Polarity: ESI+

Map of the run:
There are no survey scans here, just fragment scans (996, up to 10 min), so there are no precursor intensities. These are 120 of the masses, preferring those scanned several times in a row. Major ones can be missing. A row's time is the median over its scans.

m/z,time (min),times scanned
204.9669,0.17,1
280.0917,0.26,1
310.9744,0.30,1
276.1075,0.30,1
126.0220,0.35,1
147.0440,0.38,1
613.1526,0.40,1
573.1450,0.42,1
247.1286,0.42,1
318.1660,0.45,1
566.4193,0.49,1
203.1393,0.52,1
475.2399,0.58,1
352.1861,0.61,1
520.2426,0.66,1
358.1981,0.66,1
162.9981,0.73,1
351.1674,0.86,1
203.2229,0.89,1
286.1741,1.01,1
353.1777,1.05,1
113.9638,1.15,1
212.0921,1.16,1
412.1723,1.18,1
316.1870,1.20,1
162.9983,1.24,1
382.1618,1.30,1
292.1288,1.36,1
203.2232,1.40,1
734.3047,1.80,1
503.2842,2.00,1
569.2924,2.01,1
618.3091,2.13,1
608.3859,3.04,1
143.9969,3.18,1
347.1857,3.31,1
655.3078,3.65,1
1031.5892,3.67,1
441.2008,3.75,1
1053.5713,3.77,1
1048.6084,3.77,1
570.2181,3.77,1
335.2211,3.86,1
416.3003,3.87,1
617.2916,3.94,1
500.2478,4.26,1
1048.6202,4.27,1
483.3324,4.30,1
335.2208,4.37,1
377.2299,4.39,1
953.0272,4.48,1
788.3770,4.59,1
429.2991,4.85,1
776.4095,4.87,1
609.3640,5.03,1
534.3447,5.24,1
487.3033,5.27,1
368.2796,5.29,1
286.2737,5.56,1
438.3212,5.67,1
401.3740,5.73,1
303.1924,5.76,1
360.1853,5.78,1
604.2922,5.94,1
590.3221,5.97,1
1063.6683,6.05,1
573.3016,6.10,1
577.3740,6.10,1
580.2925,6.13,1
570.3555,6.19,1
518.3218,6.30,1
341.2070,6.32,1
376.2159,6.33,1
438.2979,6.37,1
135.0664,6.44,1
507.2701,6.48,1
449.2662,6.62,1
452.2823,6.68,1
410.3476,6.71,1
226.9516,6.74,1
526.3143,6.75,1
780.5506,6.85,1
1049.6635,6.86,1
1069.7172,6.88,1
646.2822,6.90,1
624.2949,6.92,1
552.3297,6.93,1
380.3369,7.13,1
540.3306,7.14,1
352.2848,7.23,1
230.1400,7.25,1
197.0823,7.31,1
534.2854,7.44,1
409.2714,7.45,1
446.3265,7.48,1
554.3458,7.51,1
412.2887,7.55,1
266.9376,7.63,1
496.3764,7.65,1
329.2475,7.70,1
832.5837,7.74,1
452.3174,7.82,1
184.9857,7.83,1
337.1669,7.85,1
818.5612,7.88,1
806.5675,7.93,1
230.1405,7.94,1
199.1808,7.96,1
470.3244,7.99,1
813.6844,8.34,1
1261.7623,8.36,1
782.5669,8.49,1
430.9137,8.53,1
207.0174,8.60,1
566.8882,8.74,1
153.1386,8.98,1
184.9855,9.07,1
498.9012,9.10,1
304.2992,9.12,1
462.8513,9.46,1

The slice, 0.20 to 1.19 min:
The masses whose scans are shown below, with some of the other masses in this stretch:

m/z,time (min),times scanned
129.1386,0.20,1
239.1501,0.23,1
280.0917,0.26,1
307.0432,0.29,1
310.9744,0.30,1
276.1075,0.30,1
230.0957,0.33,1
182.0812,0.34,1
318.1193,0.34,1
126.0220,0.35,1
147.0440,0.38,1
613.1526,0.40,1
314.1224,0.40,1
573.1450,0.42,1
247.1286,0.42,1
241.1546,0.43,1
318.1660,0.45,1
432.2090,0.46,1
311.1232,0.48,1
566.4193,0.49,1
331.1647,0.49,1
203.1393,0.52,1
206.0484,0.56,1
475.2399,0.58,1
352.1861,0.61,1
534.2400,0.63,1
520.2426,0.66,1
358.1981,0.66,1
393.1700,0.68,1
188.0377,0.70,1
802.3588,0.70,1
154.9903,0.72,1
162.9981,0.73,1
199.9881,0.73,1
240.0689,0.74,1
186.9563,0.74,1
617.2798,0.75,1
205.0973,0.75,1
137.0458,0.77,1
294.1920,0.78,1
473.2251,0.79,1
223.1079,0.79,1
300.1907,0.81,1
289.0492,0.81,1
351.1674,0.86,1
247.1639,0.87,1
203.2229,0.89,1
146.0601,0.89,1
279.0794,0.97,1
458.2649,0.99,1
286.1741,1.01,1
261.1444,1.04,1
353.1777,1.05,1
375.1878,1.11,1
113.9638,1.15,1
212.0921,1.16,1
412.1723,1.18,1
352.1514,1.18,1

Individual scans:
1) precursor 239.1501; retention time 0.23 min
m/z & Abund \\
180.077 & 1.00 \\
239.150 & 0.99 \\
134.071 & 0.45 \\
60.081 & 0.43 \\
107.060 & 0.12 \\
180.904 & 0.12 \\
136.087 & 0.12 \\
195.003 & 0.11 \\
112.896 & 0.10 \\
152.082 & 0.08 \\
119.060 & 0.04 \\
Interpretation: Composition C11H19N4O2+; not identified further. Estimated probability 0.98.
Peak formulas, by exact mass:
  239.150 C11H19N4O2+ (precursor)
  180.077 C8H10N3O2+ loss of C3H9N
  152.082 C7H10N3O+ loss of C4H9NO
  136.087 C7H10N3+
  134.071 C7H8N3+
  119.060 C7H7N2+
  107.060 C6H7N2+
  60.081 C3H10N+

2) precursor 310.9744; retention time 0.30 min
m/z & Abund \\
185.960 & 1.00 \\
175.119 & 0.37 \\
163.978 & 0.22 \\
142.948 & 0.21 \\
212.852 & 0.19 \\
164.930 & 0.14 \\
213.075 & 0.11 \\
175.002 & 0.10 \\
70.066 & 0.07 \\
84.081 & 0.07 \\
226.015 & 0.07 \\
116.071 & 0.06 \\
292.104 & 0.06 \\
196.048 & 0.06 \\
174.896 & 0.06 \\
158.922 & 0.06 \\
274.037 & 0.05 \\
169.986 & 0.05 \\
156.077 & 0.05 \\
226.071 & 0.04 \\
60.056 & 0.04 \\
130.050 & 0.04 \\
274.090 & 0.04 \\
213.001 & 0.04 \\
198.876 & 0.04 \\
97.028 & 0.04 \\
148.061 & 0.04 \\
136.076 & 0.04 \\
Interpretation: Small ions: 84.081 C5H10N+, 70.066 C4H8N+. Formula: undetermined. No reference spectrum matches.

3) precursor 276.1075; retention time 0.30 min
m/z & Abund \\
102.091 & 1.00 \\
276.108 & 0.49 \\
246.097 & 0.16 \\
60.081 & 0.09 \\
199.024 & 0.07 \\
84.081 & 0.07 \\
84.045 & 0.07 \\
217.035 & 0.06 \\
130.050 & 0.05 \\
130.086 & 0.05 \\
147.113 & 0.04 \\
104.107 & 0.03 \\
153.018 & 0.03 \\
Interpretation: Ion formula probably C11H18NO7+. Another ion of the same compound would help confirm this. Estimated probability 0.83.
Peak formulas, by exact mass:
  276.108 C11H18NO7+ (precursor)
  246.097 C10H16NO6+ loss of CH2O
  217.035 C8H9O7+ loss of C3H9N
  199.024 C8H7O6+
  130.086 C6H12NO2+
  130.050 C5H8NO3+
  102.091 C5H12NO+
  84.081 C5H10N+
  84.045 C4H6NO+
  60.081 C3H10N+

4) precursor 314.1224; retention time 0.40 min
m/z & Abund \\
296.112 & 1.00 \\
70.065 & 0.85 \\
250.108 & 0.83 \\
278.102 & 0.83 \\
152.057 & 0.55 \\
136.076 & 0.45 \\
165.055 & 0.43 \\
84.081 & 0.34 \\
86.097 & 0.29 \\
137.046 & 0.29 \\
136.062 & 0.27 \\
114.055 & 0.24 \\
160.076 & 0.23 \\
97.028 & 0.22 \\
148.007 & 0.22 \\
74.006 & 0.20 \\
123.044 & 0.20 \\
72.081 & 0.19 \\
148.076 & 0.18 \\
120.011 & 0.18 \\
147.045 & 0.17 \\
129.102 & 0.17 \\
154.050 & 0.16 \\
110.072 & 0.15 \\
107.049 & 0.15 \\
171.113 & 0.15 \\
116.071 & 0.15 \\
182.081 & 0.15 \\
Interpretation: Ion formula probably C14H20NO7+. Estimated probability 0.54.
Peak formulas, by exact mass:
  296.112 C14H18NO6+ loss of H2O
  278.102 C14H16NO5+ loss of 2 H2O
  250.108 C13H16NO4+ loss of CH2O2 + H2O
  182.081 C9H12NO3+
  165.055 C9H9O3+
  160.076 C10H10NO+
  154.050 C7H8NO3+
  148.076 C9H10NO+
  147.045 C9H7O2+
  136.076 C8H10NO+
  123.044 C7H7O2+
  116.071 C5H10NO2+
  114.055 C5H8NO2+
  107.049 C7H7O+
  97.028 C5H5O2+
  86.097 C5H12N+
  84.081 C5H10N+
  72.081 C4H10N+
  70.065 C4H8N+

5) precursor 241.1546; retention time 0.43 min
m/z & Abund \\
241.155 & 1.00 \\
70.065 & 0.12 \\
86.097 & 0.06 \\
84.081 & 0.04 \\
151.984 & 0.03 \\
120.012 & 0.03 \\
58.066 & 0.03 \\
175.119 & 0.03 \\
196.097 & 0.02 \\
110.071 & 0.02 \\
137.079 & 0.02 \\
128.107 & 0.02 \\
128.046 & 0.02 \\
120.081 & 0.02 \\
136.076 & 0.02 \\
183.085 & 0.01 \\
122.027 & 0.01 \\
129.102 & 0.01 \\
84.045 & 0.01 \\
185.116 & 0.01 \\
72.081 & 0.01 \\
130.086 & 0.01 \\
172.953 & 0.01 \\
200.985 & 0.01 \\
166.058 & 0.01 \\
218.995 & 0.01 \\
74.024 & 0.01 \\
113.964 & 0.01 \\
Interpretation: Composition C12H21N2O3+; not identified further. Estimated probability 0.98.
Peak formulas, by exact mass:
  241.155 C12H21N2O3+ (precursor)
  196.097 C10H14NO3+ loss of C2H7N
  185.116 C10H17O3+ loss of C2H4N2
  136.076 C8H10NO+
  130.086 C6H12NO2+
  129.102 C6H13N2O+
  128.107 C7H14NO+
  120.081 C8H10N+
  86.097 C5H12N+
  84.081 C5H10N+
  84.045 C4H6NO+
  74.024 C2H4NO2+
  72.081 C4H10N+
  70.065 C4H8N+
  58.066 C3H8N+

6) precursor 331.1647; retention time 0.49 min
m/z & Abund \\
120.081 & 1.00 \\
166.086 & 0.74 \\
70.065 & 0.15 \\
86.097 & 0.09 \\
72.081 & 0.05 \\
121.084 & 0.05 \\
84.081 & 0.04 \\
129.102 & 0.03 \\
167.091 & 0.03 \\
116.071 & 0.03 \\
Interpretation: Composition C18H23N2O4+; not identified further. Estimated probability 1.00. Likely class: Carboxylic acids and derivatives.
Peak formulas, by exact mass:
  166.086 C9H12NO2+
  120.081 C8H10N+
  86.097 C5H12N+
  84.081 C5H10N+
  72.081 C4H10N+
  70.065 C4H8N+

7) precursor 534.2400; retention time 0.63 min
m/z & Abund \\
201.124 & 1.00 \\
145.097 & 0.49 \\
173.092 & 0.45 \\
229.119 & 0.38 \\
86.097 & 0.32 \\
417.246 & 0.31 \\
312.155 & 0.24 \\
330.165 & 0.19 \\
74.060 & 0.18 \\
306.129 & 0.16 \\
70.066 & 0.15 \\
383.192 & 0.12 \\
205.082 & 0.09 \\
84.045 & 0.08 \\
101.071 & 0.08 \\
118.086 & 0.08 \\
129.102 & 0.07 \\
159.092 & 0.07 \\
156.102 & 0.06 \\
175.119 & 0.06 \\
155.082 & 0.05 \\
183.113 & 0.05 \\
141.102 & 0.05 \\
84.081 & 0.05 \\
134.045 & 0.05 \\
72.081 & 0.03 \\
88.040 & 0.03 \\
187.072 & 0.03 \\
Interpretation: Likely formula C21H35N5O11 ([M+H]+, ion C21H36N5O11+). Estimated probability 0.97. Likely class: Carboxylic acids and derivatives.
Peak formulas, by exact mass:
  417.246 C19H35N3O7+•
  330.165 C14H24N3O6+
  312.155 C14H22N3O5+
  306.129 C11H20N3O7+
  229.119 C10H17N2O4+
  205.082 C7H13N2O5+
  201.124 C9H17N2O3+
  183.113 C9H15N2O2+
  175.119 C6H15N4O2+
  173.092 C7H13N2O3+
  159.092 C10H11N2+
  156.102 C8H14NO2+
  155.082 C7H11N2O2+
  145.097 C6H13N2O2+
  141.102 C7H13N2O+
  134.045 C4H8NO4+
  129.102 C6H13N2O+
  118.086 C5H12NO2+
  101.071 C4H9N2O+
  86.097 C5H12N+
  84.081 C5H10N+
  84.045 C4H6NO+
  74.060 C3H8NO+
  70.066 C4H8N+
Possible structures for C21H35N5O11 [M+H]+ (probability):
  CCC(C)C(NC(=O)C(N)CC(=O)O)C(=O)NC(C(=O)NC(C)C(=O)NC(CC(=O)O)C(=O)O)C(C)O (in silico) (0.17)
  CC(C)CC(NC(=O)C(N)CC(=O)O)C(=O)NC(C(=O)NC(C)C(=O)NC(CC(=O)O)C(=O)O)C(C)O (0.06)
  none of these (0.77)

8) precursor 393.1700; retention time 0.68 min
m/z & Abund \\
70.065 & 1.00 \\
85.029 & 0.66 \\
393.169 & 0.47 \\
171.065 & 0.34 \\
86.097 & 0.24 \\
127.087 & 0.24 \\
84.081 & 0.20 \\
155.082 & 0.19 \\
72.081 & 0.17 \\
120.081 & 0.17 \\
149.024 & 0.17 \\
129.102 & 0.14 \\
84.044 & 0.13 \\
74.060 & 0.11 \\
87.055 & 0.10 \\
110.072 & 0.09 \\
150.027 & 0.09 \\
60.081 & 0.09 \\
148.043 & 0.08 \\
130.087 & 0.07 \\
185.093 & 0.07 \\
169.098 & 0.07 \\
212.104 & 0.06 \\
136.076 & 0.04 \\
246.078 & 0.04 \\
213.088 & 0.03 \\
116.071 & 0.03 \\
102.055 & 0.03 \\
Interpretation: Ion formula probably C16H29N2O7S+. This scan alone may not settle the call. Estimated probability 0.62.
Peak formulas, by exact mass:
  393.169 C16H29N2O7S+ (precursor)
  185.093 C8H13N2O3+
  171.065 C8H11O4+
  169.098 C8H13N2O2+
  155.082 C7H11N2O2+
  149.024 C8H5O3+
  148.043 C5H10NO2S+
  136.076 C8H10NO+
  130.087 C6H12NO2+
  129.102 C6H13N2O+
  127.087 C6H11N2O+
  120.081 C8H10N+
  87.055 C3H7N2O+
  86.097 C5H12N+
  85.029 C4H5O2+
  84.081 C5H10N+
  84.044 C4H6NO+
  74.060 C3H8NO+
  72.081 C4H10N+
  70.065 C4H8N+
  60.081 C3H10N+

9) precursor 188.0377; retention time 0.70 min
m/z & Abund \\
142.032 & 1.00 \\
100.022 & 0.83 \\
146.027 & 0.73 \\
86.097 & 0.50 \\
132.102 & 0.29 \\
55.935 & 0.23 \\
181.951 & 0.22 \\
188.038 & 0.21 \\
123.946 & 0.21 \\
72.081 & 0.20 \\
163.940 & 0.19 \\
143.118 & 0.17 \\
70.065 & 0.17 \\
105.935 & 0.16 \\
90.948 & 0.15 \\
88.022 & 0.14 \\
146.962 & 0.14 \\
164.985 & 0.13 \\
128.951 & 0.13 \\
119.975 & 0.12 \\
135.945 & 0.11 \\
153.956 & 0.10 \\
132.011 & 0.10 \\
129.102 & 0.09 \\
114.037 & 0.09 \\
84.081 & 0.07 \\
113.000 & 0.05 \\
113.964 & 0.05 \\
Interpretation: Composition C7H10NO3S+; not identified further. Another ion of the same compound would help confirm this. Estimated probability 0.98.
Peak formulas, by exact mass:
  188.038 C7H10NO3S+ (precursor)
  146.027 C5H8NO2S+ loss of C2H2O
  142.032 C6H8NOS+ loss of CH2O2
  132.011 C4H6NO2S+ loss of C3H4O
  119.975 C2H2NO3S+ loss of C5H8
  114.037 C5H8NS+ loss of C2H2O3
  113.964 C3NO2S+ loss of C4H10O
  100.022 C4H6NS+ loss of C3H4O3
  88.022 C3H6NS+
  84.081 C5H10N+
  72.081 C4H10N+
  70.065 C4H8N+

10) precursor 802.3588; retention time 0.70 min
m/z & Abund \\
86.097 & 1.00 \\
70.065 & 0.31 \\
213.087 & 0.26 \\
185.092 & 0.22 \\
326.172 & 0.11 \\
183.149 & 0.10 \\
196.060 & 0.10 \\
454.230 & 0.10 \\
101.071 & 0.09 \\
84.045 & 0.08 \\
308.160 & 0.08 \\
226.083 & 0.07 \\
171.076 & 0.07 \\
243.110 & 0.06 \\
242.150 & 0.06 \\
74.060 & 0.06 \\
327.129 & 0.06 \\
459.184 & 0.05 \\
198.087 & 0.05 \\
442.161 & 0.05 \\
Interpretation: Likely formula C32H51N9O15 ([M+H]+, ion C32H52N9O15+). Estimated probability 0.76.
Peak formulas, by exact mass:
  442.161 C22H24N3O7+
  327.129 C12H23O10+
  242.150 C11H20N3O3+
  226.083 C9H12N3O4+
  213.087 C9H13N2O4+
  198.087 C8H12N3O3+
  196.060 C9H10NO4+
  185.092 C8H13N2O3+
  183.149 C10H19N2O+
  171.076 C7H11N2O3+
  101.071 C4H9N2O+
  86.097 C5H12N+
  84.045 C4H6NO+
  74.060 C3H8NO+
  70.065 C4H8N+
Possible structures for C32H51N9O15 [M+H]+ (probability):
  CCC(C)C(NC(=O)C1CCCN1C(=O)C(N)CC(=O)O)C(=O)NC(CCC(N)=O)C(=O)NC(CC(N)=O)C(=O)NC(C(=O)NC(CC(=O)O)C(=O)O)C(C)O (in silico) (0.17)
  none of these (0.83)

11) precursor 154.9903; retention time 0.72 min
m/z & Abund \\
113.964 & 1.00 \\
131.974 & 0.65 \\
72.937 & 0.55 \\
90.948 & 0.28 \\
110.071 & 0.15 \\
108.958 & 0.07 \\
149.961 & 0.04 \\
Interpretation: Reads as inorganic or metal-containing ion. Estimated probability 0.80.

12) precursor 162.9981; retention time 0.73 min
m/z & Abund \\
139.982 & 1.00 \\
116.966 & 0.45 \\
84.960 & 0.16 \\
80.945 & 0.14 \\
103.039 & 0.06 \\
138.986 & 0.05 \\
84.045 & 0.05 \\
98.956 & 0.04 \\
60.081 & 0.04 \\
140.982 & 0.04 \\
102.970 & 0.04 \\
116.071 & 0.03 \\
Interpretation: Reads as inorganic or metal-containing ion. This scan alone may not settle the call. Estimated probability 0.78.

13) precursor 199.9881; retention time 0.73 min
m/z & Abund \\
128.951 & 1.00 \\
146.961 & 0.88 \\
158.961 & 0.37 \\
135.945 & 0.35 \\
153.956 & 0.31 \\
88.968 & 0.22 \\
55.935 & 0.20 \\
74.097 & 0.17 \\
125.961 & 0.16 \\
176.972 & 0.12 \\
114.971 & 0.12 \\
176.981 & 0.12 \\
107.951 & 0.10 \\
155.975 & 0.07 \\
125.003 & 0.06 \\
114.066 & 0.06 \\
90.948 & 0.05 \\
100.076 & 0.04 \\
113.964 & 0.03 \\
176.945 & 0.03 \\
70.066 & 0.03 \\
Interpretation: Reads as inorganic or metal-containing ion. Estimated probability 0.80.

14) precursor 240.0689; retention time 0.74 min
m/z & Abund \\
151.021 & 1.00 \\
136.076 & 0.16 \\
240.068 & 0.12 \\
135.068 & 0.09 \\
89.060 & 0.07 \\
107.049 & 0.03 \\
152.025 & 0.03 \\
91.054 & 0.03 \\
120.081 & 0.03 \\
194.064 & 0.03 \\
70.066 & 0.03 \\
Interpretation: Likely formula C11H13NO3S ([M+H]+, ion C11H14NO3S+). Estimated probability 0.80.
Peak formulas, by exact mass:
  240.068 C11H14NO3S+ (precursor)
  151.021 C8H7OS+ loss of C3H7NO2
  136.076 C8H10NO+
Possible structures for C11H13NO3S [M+H]+ (probability):
  O=C(O)C1CSC(Cc2ccc(O)cc2)N1 (in silico) (0.17)
  none of these (0.83)

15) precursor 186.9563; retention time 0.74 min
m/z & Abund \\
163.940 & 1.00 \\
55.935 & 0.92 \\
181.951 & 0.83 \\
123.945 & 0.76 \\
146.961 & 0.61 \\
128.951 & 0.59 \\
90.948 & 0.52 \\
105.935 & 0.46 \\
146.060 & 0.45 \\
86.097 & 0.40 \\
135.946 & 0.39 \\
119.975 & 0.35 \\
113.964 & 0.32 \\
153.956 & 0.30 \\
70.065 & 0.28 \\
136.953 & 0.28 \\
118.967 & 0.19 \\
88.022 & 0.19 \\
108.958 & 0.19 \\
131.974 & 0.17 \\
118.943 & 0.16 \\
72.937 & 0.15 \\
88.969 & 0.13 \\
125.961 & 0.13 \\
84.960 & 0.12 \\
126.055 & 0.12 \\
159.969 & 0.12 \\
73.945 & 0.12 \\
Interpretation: Reads as inorganic or metal-containing ion. Estimated probability 0.80.

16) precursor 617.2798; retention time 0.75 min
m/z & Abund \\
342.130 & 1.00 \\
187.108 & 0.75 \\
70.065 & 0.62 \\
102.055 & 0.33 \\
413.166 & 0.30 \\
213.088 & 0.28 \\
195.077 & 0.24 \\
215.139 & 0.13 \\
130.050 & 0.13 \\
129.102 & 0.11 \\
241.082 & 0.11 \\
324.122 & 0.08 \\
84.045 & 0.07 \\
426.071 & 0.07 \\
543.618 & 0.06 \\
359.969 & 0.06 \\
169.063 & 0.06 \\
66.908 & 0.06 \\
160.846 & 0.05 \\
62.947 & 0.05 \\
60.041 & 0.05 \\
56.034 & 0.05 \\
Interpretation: Likely formula C25H40N6O12 ([M+H]+, ion C25H41N6O12+). Estimated probability 0.93. Likely class: Polypeptides.
Peak formulas, by exact mass:
  342.130 C14H20N3O7+
  241.082 C10H13N2O5+
  215.139 C10H19N2O3+
  195.077 C9H11N2O3+
  187.108 C8H15N2O3+
  130.050 C5H8NO3+
  129.102 C6H13N2O+
  102.055 C4H8NO2+
  84.045 C4H6NO+
  70.065 C4H8N+
Possible structures for C25H40N6O12 [M+H]+ (probability):
  CC(=O)NC(CO)C(=O)NC(CCC(=O)O)C(=O)NC(C(=O)NC(C)C(=O)N1CCCC1C(=O)NC(C)C(=O)O)C(C)O (in silico) (0.12)
  none of these (0.88)

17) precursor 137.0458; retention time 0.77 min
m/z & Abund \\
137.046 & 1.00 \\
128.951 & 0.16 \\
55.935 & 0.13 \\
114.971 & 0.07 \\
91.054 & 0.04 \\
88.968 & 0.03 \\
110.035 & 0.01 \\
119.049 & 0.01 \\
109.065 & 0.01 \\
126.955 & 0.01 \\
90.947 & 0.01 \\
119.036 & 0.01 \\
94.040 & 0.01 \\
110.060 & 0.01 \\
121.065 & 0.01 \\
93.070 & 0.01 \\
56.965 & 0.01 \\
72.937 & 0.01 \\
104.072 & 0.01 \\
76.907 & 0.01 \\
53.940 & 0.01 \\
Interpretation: Ion formula probably C5H5N4O+. This scan alone may not settle the call.

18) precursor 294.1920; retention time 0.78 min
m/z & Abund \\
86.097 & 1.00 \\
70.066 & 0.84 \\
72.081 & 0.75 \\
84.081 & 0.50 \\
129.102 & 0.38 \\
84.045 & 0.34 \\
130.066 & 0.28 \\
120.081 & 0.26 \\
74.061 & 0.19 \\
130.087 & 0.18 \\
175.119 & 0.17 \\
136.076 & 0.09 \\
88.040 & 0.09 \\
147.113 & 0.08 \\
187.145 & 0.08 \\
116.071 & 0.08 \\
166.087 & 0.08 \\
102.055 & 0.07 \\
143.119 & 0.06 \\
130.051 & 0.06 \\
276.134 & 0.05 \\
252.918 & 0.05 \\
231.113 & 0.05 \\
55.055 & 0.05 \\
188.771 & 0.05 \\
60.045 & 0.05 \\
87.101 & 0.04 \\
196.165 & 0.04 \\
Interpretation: Ion formula probably C13H28NO6+. Another ion of the same compound would help confirm this. Estimated probability 0.70.
Peak formulas, by exact mass:
  136.076 C8H10NO+
  130.087 C6H12NO2+
  130.066 C9H8N+
  120.081 C8H10N+
  116.071 C5H10NO2+
  102.055 C4H8NO2+
  88.040 C3H6NO2+
  86.097 C5H12N+
  84.081 C5H10N+
  84.045 C4H6NO+
  74.061 C3H8NO+
  72.081 C4H10N+
  70.066 C4H8N+
  60.045 C2H6NO+
  55.055 C4H7+

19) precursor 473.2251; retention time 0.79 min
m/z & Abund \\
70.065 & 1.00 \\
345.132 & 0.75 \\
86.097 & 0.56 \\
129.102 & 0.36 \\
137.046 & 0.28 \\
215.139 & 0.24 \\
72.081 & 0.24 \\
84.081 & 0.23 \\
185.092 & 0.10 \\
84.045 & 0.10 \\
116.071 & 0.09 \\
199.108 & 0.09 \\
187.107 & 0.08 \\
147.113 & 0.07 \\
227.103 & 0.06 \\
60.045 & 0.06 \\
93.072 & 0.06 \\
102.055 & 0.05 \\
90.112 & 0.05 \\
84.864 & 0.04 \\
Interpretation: Likely formula C20H32N4O9 ([M+H]+, ion C20H33N4O9+). This scan alone may not settle the call. Estimated probability 0.88.
Peak formulas, by exact mass:
  345.132 C17H19N3O5+•
  227.103 C10H15N2O4+
  215.139 C10H19N2O3+
  199.108 C9H15N2O3+
  187.107 C8H15N2O3+
  185.092 C8H13N2O3+
  147.113 C6H15N2O2+
  137.046 C5H5N4O+
  129.102 C6H13N2O+
  116.071 C5H10NO2+
  102.055 C4H8NO2+
  86.097 C5H12N+
  84.081 C5H10N+
  84.045 C4H6NO+
  72.081 C4H10N+
  70.065 C4H8N+
  60.045 C2H6NO+
Possible structures for C20H32N4O9 [M+H]+ (probability):
  CC(C)C(NC(=O)C(CCC(=O)O)NC(=O)C(CCC(=O)O)NC(=O)C1CCCN1)C(=O)O (in silico) (0.10)
  none of these (0.90)

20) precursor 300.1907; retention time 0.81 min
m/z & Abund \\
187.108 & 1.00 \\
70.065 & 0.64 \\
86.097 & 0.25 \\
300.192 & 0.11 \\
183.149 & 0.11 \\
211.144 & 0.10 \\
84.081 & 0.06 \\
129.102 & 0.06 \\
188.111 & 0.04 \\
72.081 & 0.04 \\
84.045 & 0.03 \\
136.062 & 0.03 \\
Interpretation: Likely formula C14H25N3O4 ([M+H]+, ion C14H26N3O4+). Estimated probability 1.00. Likely class: Carboxylic acids and derivatives.
Peak formulas, by exact mass:
  300.192 C14H26N3O4+ (precursor)
  211.144 C11H19N2O2+ loss of C3H7NO2
  187.108 C8H15N2O3+
  183.149 C10H19N2O+
  129.102 C6H13N2O+
  86.097 C5H12N+
  84.081 C5H10N+
  72.081 C4H10N+
  70.065 C4H8N+
Possible structures for C14H25N3O4 [M+H]+ (probability):
  Ile-Pro-Ala, CCC(C)C(N)C(=O)N1CCCC1C(=O)NC(C)C(=O)O (0.16)
  Leu-Pro-Ala, CC(C)CC(N)C(=O)N1CCCC1C(=O)NC(C)C(=O)O (0.11)
  none of these (0.73)

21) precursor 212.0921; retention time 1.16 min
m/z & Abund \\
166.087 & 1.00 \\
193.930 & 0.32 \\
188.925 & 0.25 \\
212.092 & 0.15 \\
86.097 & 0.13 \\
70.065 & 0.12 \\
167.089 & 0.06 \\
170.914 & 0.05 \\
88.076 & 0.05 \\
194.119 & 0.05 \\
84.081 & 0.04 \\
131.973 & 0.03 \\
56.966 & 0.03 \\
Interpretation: Ion formula probably C10H14NO4+. Estimated probability 0.76.
Peak formulas, by exact mass:
  212.092 C10H14NO4+ (precursor)
  166.087 C9H12NO2+ loss of CH2O2
  88.076 C4H10NO+
  70.065 C4H8N+

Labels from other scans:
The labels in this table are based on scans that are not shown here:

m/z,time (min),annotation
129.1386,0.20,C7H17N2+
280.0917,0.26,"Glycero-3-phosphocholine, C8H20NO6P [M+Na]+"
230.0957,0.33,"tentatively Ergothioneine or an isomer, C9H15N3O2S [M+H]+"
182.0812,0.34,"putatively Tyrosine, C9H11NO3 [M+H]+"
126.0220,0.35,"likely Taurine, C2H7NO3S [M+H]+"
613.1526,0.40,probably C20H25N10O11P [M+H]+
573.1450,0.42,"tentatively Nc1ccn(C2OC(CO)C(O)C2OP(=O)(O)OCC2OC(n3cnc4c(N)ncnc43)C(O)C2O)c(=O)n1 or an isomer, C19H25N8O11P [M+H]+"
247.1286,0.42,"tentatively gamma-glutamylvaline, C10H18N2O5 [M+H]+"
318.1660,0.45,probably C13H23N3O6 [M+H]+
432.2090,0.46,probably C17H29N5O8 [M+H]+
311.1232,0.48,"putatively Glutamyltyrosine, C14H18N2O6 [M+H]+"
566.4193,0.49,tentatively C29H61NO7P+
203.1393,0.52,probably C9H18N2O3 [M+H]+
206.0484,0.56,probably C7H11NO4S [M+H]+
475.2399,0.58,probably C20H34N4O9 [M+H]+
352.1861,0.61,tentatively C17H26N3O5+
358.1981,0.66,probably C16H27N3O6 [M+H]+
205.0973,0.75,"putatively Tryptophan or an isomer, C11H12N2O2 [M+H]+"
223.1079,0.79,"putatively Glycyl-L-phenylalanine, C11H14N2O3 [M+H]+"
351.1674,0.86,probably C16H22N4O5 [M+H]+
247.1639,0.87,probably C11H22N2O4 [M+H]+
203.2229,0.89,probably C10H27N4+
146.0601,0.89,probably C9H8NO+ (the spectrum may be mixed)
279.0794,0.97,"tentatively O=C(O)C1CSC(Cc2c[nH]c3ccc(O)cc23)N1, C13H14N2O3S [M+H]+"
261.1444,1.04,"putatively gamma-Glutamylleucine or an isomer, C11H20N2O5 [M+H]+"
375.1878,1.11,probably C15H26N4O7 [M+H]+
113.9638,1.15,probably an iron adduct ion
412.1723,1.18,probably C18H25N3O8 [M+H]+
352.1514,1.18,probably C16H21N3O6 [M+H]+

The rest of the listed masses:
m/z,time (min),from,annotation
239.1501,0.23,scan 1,C11H19N4O2+
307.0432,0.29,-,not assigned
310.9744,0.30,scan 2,not assigned
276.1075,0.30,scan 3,tentatively C11H18NO7+
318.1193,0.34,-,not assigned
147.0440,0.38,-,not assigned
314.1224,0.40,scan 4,tentatively C14H20NO7+
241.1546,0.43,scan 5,C12H21N2O3+
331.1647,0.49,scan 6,C18H23N2O4+
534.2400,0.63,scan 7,probably C21H35N5O11 [M+H]+
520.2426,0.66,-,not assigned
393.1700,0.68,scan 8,tentatively C16H29N2O7S+
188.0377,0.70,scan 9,probably C7H10NO3S+
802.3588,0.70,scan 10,probably C32H51N9O15 [M+H]+
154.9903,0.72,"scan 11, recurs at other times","probably an inorganic or metal-containing ion (perhaps background, or a peak's tail)"
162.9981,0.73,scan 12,probably an inorganic or metal-containing ion
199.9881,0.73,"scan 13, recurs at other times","probably an inorganic or metal-containing ion (perhaps background, or a peak's tail)"
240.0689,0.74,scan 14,probably C11H13NO3S [M+H]+
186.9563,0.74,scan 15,probably an inorganic or metal-containing ion
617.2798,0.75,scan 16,probably C25H40N6O12 [M+H]+
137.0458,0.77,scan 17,tentatively C5H5N4O+
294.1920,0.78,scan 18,tentatively C13H28NO6+
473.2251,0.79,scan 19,probably C20H32N4O9 [M+H]+
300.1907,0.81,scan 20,probably C14H25N3O4 [M+H]+
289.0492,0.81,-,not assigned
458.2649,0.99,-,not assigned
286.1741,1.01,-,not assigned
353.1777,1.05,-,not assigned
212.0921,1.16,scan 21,tentatively C10H14NO4+